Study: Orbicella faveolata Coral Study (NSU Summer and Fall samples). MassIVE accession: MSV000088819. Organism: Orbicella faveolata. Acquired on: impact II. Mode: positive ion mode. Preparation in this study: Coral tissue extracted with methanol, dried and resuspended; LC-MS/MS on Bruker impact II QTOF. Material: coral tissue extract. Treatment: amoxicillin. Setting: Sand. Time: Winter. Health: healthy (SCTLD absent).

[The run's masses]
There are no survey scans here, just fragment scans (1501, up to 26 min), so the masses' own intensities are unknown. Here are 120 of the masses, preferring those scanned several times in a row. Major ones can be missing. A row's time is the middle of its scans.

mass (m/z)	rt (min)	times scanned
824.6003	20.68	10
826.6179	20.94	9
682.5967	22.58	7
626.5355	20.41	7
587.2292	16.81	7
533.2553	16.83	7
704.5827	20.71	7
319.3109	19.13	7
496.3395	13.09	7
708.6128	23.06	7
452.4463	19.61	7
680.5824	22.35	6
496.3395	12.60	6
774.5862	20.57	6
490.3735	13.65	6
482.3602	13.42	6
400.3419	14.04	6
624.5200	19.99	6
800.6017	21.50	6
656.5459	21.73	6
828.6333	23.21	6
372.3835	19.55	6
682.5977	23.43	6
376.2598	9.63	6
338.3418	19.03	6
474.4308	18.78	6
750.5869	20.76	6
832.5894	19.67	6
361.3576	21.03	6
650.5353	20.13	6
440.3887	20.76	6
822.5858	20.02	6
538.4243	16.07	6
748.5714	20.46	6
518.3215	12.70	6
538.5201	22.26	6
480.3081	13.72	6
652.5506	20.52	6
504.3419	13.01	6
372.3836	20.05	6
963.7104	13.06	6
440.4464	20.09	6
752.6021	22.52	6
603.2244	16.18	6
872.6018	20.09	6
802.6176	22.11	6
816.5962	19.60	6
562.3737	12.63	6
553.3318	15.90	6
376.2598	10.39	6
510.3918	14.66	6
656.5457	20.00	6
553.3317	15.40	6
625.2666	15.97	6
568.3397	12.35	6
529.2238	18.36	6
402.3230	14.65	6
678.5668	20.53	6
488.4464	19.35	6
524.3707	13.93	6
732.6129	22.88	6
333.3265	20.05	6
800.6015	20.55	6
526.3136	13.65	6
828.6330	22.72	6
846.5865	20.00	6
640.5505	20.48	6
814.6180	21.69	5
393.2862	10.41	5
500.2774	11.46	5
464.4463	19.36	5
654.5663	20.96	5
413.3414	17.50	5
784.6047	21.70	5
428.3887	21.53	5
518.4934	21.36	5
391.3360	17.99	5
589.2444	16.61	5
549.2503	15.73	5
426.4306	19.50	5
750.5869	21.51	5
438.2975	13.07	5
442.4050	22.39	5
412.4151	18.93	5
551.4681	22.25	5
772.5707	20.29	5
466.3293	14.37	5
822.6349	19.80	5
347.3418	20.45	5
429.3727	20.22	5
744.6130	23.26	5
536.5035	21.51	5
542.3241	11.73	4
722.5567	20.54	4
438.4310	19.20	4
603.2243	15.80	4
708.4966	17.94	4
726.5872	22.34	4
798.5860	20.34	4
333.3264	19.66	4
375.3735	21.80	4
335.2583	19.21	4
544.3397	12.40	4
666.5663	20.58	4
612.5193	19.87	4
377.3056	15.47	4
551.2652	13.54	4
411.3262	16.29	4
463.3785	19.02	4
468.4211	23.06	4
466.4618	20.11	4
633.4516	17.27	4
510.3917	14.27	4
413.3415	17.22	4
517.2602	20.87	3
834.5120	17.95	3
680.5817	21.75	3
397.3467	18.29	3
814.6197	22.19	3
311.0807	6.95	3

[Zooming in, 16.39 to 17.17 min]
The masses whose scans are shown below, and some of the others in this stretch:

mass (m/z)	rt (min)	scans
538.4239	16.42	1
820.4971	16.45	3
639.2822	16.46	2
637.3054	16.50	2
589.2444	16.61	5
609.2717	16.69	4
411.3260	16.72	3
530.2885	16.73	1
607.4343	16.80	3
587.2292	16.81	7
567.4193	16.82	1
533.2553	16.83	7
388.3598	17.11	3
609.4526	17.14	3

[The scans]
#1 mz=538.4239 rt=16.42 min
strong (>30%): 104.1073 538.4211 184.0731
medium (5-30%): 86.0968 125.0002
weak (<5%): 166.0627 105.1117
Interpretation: Likely formula C28H60NO6P ([M+H]+, ion C28H61NO6P+). (p = 0.87). Class: Glycerophospholipids.
Peaks: m/z 86.0968 C5H12N+ | m/z 104.1073 C5H14NO+ | m/z 125.0002 C2H6O4P+ | m/z 166.0627 C5H13NO3P+ | m/z 184.0731 C5H15NO4P+ | m/z 538.4211 C28H61NO6P+ precursor

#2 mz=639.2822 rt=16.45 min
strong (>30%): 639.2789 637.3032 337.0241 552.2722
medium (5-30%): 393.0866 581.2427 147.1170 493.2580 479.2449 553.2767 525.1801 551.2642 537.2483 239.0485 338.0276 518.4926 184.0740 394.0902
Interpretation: Small ions: 147.1170 C11H15+.

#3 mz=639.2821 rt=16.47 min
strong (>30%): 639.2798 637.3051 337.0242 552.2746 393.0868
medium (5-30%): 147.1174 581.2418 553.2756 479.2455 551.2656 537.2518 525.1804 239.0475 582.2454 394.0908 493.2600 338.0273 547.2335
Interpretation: Small ions: 147.1174 C11H15+.

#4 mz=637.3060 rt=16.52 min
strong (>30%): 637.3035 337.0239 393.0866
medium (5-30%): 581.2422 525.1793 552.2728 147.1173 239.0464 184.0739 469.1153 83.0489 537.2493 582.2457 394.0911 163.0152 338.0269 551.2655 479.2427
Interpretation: Tentative composition C33H51O8P2+. (p = 0.58).
Ranked candidates for C33H50O8P2 [M+H]+: CC(C)(C)c1ccc(OP2(=O)OCC3(CO2)COP(=O)(Oc2ccc(C(C)(C)C)cc2C(C)(C)C)OC3)c(C(C)(C)C)c1: 0.47 | other: 0.53
Peaks: m/z 83.0489 C5H7O+ | m/z 147.1173 C11H15+ | m/z 163.0152 C5H8O4P+ | m/z 239.0464 C11H12O4P+ | m/z 337.0239 C11H15O8P2+ | m/z 393.0866 C15H23O8P2+ | m/z 525.1793 C25H35O8P2+ loss of C8H16 | m/z 581.2422 C29H43O8P2+ loss of C4H8 | m/z 637.3035 C33H51O8P2+ precursor

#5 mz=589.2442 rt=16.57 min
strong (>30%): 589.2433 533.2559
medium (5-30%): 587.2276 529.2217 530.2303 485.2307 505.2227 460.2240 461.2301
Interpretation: Ranked ion formulas (unconfirmed): C29H42NaO9S+ 0.16.

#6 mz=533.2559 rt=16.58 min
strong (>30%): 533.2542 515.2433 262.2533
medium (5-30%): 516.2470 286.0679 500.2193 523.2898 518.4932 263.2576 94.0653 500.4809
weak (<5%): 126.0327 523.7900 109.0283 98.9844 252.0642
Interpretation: Tentative composition C33H33N4O3+. A better scan would help confirm this.

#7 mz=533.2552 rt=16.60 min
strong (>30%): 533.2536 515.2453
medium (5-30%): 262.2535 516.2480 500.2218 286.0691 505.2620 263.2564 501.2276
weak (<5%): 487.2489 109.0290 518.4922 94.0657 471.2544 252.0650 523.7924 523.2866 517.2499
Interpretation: Likely formula C33H32N4O3 ([M+H]+, ion C33H33N4O3+). (p = 0.75). Class: Tetrapyrroles and derivatives. A better scan would help confirm this.
Peaks: m/z 94.0657 C6H8N+ | m/z 109.0290 C6H5O2+ | m/z 471.2544 C32H31N4+ loss of CH2O3 | m/z 487.2489 C32H31N4O+ loss of CH2O2 | m/z 500.2218 C32H28N4O2+• | m/z 501.2276 C32H29N4O2+ loss of CH4O | m/z 505.2620 C32H33N4O2+ loss of CO | m/z 515.2453 C33H31N4O2+ loss of H2O | m/z 533.2536 C33H33N4O3+ precursor

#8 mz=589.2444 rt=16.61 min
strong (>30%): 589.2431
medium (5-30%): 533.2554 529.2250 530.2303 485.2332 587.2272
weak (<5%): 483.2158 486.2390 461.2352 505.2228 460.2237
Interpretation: Neutral losses: C2H4O2 to 529.2250. Ranked ion formulas (unconfirmed): C34H37O9+ 0.50.

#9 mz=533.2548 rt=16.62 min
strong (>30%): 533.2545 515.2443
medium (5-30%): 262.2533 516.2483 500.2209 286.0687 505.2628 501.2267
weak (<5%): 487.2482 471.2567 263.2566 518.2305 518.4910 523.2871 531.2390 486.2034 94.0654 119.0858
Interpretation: Likely formula C33H32N4O3 ([M+H]+, ion C33H33N4O3+). (p = 0.75). Class: Tetrapyrroles and derivatives. A better scan would help confirm this.
Peaks: m/z 471.2567 C32H31N4+ loss of CH2O3 | m/z 487.2482 C32H31N4O+ loss of CH2O2 | m/z 500.2209 C32H28N4O2+• | m/z 505.2628 C32H33N4O2+ loss of CO | m/z 515.2443 C33H31N4O2+ loss of H2O | m/z 533.2545 C33H33N4O3+ precursor

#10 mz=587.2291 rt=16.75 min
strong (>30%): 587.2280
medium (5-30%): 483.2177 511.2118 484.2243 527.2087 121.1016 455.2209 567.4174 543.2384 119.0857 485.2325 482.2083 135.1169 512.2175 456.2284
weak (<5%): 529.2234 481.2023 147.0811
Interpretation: Tentative composition C35H31N4O5+.

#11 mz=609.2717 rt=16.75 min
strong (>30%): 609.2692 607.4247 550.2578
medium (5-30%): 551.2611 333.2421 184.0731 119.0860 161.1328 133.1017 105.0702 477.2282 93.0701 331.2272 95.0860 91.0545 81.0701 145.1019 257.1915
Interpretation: Neutral losses: C5H8O4 to 477.2282. Small ions: 161.1328 C12H17+, 145.1019 C11H13+, 133.1017 C10H13+, 119.0860 C9H11+, 105.0702 C8H9+, 95.0860 C7H11+, 93.0701 C7H9+, 91.0545 C7H7+, 81.0701 C6H9+. Often a marker: 91.0545 (benzyl or tropylium); isomers are possible.

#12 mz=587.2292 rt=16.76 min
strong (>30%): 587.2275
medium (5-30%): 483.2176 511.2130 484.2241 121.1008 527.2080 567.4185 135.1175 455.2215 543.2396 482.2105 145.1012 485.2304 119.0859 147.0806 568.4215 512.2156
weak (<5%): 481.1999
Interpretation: Neutral losses: CO2 to 543.2396, C2H4O2 to 527.2080. Small ions: 145.1012 C11H13+, 135.1175 C10H15+, 121.1008 C9H13+, 119.0859 C9H11+.

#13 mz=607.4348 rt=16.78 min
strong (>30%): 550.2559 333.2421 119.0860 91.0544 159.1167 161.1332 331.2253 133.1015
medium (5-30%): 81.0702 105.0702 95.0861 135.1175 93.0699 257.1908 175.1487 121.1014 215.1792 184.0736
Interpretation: Tentative composition C39H59O5+. (p = 0.89). Class: Glycerolipids.
Peaks: m/z 81.0702 C6H9+ | m/z 91.0544 C7H7+ | m/z 93.0699 C7H9+ | m/z 95.0861 C7H11+ | m/z 105.0702 C8H9+ | m/z 119.0860 C9H11+ | m/z 121.1014 C9H13+ | m/z 133.1015 C10H13+ | m/z 135.1175 C10H15+ | m/z 159.1167 C12H15+ | m/z 161.1332 C12H17+ | m/z 175.1487 C13H19+ | m/z 215.1792 C16H23+ | m/z 257.1908 C18H25O+ | m/z 333.2421 C21H33O3+

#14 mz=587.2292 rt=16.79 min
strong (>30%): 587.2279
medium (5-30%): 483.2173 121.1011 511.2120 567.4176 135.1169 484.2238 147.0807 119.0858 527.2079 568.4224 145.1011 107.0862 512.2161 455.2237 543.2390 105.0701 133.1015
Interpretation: Neutral losses: CO2 to 543.2390, C2H4O2 to 527.2079. Small ions: 145.1011 C11H13+, 135.1169 C10H15+, 133.1015 C10H13+, 121.1011 C9H13+, 119.0858 C9H11+, 107.0862 C8H11+, 105.0701 C8H9+. Ranked ion formulas (unconfirmed): C34H35O9+ 0.19.

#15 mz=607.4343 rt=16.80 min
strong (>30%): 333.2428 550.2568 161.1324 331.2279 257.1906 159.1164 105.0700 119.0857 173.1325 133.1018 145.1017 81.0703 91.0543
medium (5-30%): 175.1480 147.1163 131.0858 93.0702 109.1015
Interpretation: Tentative composition C39H59O5+.
Peaks: m/z 81.0703 C6H9+ | m/z 91.0543 C7H7+ | m/z 93.0702 C7H9+ | m/z 105.0700 C8H9+ | m/z 109.1015 C8H13+ | m/z 119.0857 C9H11+ | m/z 131.0858 C10H11+ | m/z 133.1018 C10H13+ | m/z 145.1017 C11H13+ | m/z 147.1163 C11H15+ | m/z 159.1164 C12H15+ | m/z 161.1324 C12H17+ | m/z 173.1325 C13H17+ | m/z 175.1480 C13H19+ | m/z 257.1906 C18H25O+ | m/z 331.2279 C21H31O3+ | m/z 333.2428 C21H33O3+

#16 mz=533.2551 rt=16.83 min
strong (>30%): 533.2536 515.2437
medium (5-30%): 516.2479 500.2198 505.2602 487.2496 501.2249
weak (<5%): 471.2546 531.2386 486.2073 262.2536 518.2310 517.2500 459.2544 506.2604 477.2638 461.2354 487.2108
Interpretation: Likely formula C33H32N4O3 ([M+H]+, ion C33H33N4O3+). (p = 0.77). Class: Tetrapyrroles and derivatives.
Peaks: m/z 471.2546 C32H31N4+ loss of CH2O3 | m/z 487.2496 C32H31N4O+ loss of CH2O2 | m/z 500.2198 C32H28N4O2+• | m/z 505.2602 C32H33N4O2+ loss of CO | m/z 515.2437 C33H31N4O2+ loss of H2O | m/z 533.2536 C33H33N4O3+ precursor

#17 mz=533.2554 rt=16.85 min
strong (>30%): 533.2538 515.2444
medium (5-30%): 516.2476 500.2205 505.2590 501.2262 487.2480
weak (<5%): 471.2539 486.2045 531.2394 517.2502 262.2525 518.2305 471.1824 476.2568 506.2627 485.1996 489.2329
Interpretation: Likely formula C33H32N4O3 ([M+H]+, ion C33H33N4O3+). (p = 0.77).
Peaks: m/z 471.2539 C32H31N4+ loss of CH2O3 | m/z 487.2480 C32H31N4O+ loss of CH2O2 | m/z 500.2205 C32H28N4O2+• | m/z 505.2590 C32H33N4O2+ loss of CO | m/z 515.2444 C33H31N4O2+ loss of H2O | m/z 533.2538 C33H33N4O3+ precursor

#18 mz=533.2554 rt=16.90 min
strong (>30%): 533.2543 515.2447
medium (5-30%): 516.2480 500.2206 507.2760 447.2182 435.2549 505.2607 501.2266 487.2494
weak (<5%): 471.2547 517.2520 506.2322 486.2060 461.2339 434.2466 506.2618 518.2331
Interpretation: Likely formula C33H32N4O3 ([M+H]+, ion C33H33N4O3+). (p = 0.75). Class: Tetrapyrroles and derivatives. A better scan would help confirm this.
Peaks: m/z 435.2549 C29H31N4+ loss of C4H2O3 | m/z 447.2182 C29H27N4O+ loss of C4H6O2 | m/z 461.2339 C30H29N4O+ loss of C3H4O2 | m/z 471.2547 C32H31N4+ loss of CH2O3 | m/z 487.2494 C32H31N4O+ loss of CH2O2 | m/z 500.2206 C32H28N4O2+• | m/z 505.2607 C32H33N4O2+ loss of CO | m/z 515.2447 C33H31N4O2+ loss of H2O | m/z 533.2543 C33H33N4O3+ precursor

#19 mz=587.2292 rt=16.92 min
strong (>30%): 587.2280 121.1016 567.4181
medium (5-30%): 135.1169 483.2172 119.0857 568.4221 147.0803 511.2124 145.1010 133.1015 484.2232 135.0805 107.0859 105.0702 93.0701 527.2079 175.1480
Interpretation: Tentative composition C35H31N4O5+. A better scan would help confirm this. (p = 0.69).
Ranked candidates for C35H30N4O5 [M+H]+: C=CC1=C(C)c2cc3[nH]c(c(C=CC(=O)O)c3C)c3c4nc(cc5[nH]c(cc1n2)c(C)c5C=C)C(C)=C4C(=O)C3C(=O)OC: 0.27 | other: 0.73
Peaks: m/z 93.0701 C7H9+ | m/z 105.0702 C8H9+ | m/z 107.0859 C8H11+ | m/z 119.0857 C9H11+ | m/z 121.1016 C9H13+ | m/z 133.1015 C10H13+ | m/z 135.0805 C9H11O+ | m/z 135.1169 C10H15+ | m/z 145.1010 C11H13+ | m/z 147.0803 C10H11O+ | m/z 175.1480 C13H19+ | m/z 511.2124 C33H27N4O2+ loss of C2H4O3 | m/z 527.2079 C33H27N4O3+ loss of C2H4O2 | m/z 587.2280 C35H31N4O5+ precursor

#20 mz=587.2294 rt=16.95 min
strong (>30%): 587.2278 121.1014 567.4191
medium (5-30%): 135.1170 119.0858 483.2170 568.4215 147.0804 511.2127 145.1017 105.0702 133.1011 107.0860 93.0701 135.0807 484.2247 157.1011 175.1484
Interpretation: Tentative composition C35H31N4O5+. A better scan would help confirm this. (p = 0.69).
Ranked candidates for C35H30N4O5 [M+H]+: C=CC1=C(C)c2cc3[nH]c(c(C=CC(=O)O)c3C)c3c4nc(cc5[nH]c(cc1n2)c(C)c5C=C)C(C)=C4C(=O)C3C(=O)OC: 0.27 | other: 0.73
Peaks: m/z 93.0701 C7H9+ | m/z 105.0702 C8H9+ | m/z 107.0860 C8H11+ | m/z 119.0858 C9H11+ | m/z 121.1014 C9H13+ | m/z 133.1011 C10H13+ | m/z 135.0807 C9H11O+ | m/z 135.1170 C10H15+ | m/z 145.1017 C11H13+ | m/z 147.0804 C10H11O+ | m/z 157.1011 C12H13+ | m/z 175.1484 C13H19+ | m/z 511.2127 C33H27N4O2+ loss of C2H4O3 | m/z 587.2278 C35H31N4O5+ precursor

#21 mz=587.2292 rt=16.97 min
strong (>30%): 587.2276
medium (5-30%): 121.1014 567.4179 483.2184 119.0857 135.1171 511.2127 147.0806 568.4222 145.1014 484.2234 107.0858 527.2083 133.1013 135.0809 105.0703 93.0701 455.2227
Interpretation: Tentative composition C35H31N4O5+. A better scan would help confirm this. (p = 0.69).
Ranked candidates for C35H30N4O5 [M+H]+: C=CC1=C(C)c2cc3[nH]c(c(C=CC(=O)O)c3C)c3c4nc(cc5[nH]c(cc1n2)c(C)c5C=C)C(C)=C4C(=O)C3C(=O)OC: 0.27 | other: 0.73
Peaks: m/z 93.0701 C7H9+ | m/z 105.0703 C8H9+ | m/z 107.0858 C8H11+ | m/z 119.0857 C9H11+ | m/z 121.1014 C9H13+ | m/z 133.1013 C10H13+ | m/z 135.0809 C9H11O+ | m/z 135.1171 C10H15+ | m/z 145.1014 C11H13+ | m/z 147.0806 C10H11O+ | m/z 511.2127 C33H27N4O2+ loss of C2H4O3 | m/z 527.2083 C33H27N4O3+ loss of C2H4O2 | m/z 587.2276 C35H31N4O5+ precursor

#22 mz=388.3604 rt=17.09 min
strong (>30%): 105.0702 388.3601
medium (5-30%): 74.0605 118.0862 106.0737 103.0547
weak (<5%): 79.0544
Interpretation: Likely formula C26H45NO ([M+H]+, ion C26H46NO+). (p = 0.70).
Ranked candidates for C26H45NO [M+H]+: N-(1-phenylethyl)octadecanamide, CCCCCCCCCCCCCCCCCC(=O)NC(C)c1ccccc1: 0.17 | other: 0.83
Peaks: m/z 74.0605 C3H8NO+ | m/z 79.0544 C6H7+ | m/z 103.0547 C8H7+ | m/z 105.0702 C8H9+ | m/z 388.3601 C26H46NO+ precursor

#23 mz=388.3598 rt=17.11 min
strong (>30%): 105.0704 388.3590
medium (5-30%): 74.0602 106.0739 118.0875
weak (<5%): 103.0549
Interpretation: Tentative composition C26H46NO+. (p = 0.79).
Peaks: m/z 74.0602 C3H8NO+ | m/z 103.0549 C8H7+ | m/z 105.0704 C8H9+ | m/z 388.3590 C26H46NO+ precursor

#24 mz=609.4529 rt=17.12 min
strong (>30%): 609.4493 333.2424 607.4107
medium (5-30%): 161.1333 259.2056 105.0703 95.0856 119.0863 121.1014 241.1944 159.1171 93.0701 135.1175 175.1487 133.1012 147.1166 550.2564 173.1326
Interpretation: Tentative composition C39H61O5+.
Peaks: m/z 93.0701 C7H9+ | m/z 95.0856 C7H11+ | m/z 105.0703 C8H9+ | m/z 119.0863 C9H11+ | m/z 121.1014 C9H13+ | m/z 133.1012 C10H13+ | m/z 135.1175 C10H15+ | m/z 147.1166 C11H15+ | m/z 159.1171 C12H15+ | m/z 161.1333 C12H17+ | m/z 173.1326 C13H17+ | m/z 175.1487 C13H19+ | m/z 241.1944 C18H25+ | m/z 259.2056 C18H27O+ | m/z 333.2424 C21H33O3+ | m/z 609.4493 C39H61O5+ precursor

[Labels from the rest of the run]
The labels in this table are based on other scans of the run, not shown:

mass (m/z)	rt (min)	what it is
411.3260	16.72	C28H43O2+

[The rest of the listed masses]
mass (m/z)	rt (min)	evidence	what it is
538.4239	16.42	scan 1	probably C28H60NO6P [M+H]+
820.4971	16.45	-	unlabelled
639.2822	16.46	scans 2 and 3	unlabelled
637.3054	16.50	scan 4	tentatively C33H51O8P2+
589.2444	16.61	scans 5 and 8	unlabelled
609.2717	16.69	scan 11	unlabelled
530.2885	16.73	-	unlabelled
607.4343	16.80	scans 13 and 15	tentatively C39H59O5+
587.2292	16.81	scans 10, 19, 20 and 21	tentatively C35H31N4O5+
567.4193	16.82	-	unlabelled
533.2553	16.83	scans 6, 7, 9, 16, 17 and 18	probably C33H32N4O3 [M+H]+
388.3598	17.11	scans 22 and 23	probably C26H45NO [M+H]+
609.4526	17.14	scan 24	tentatively C39H61O5+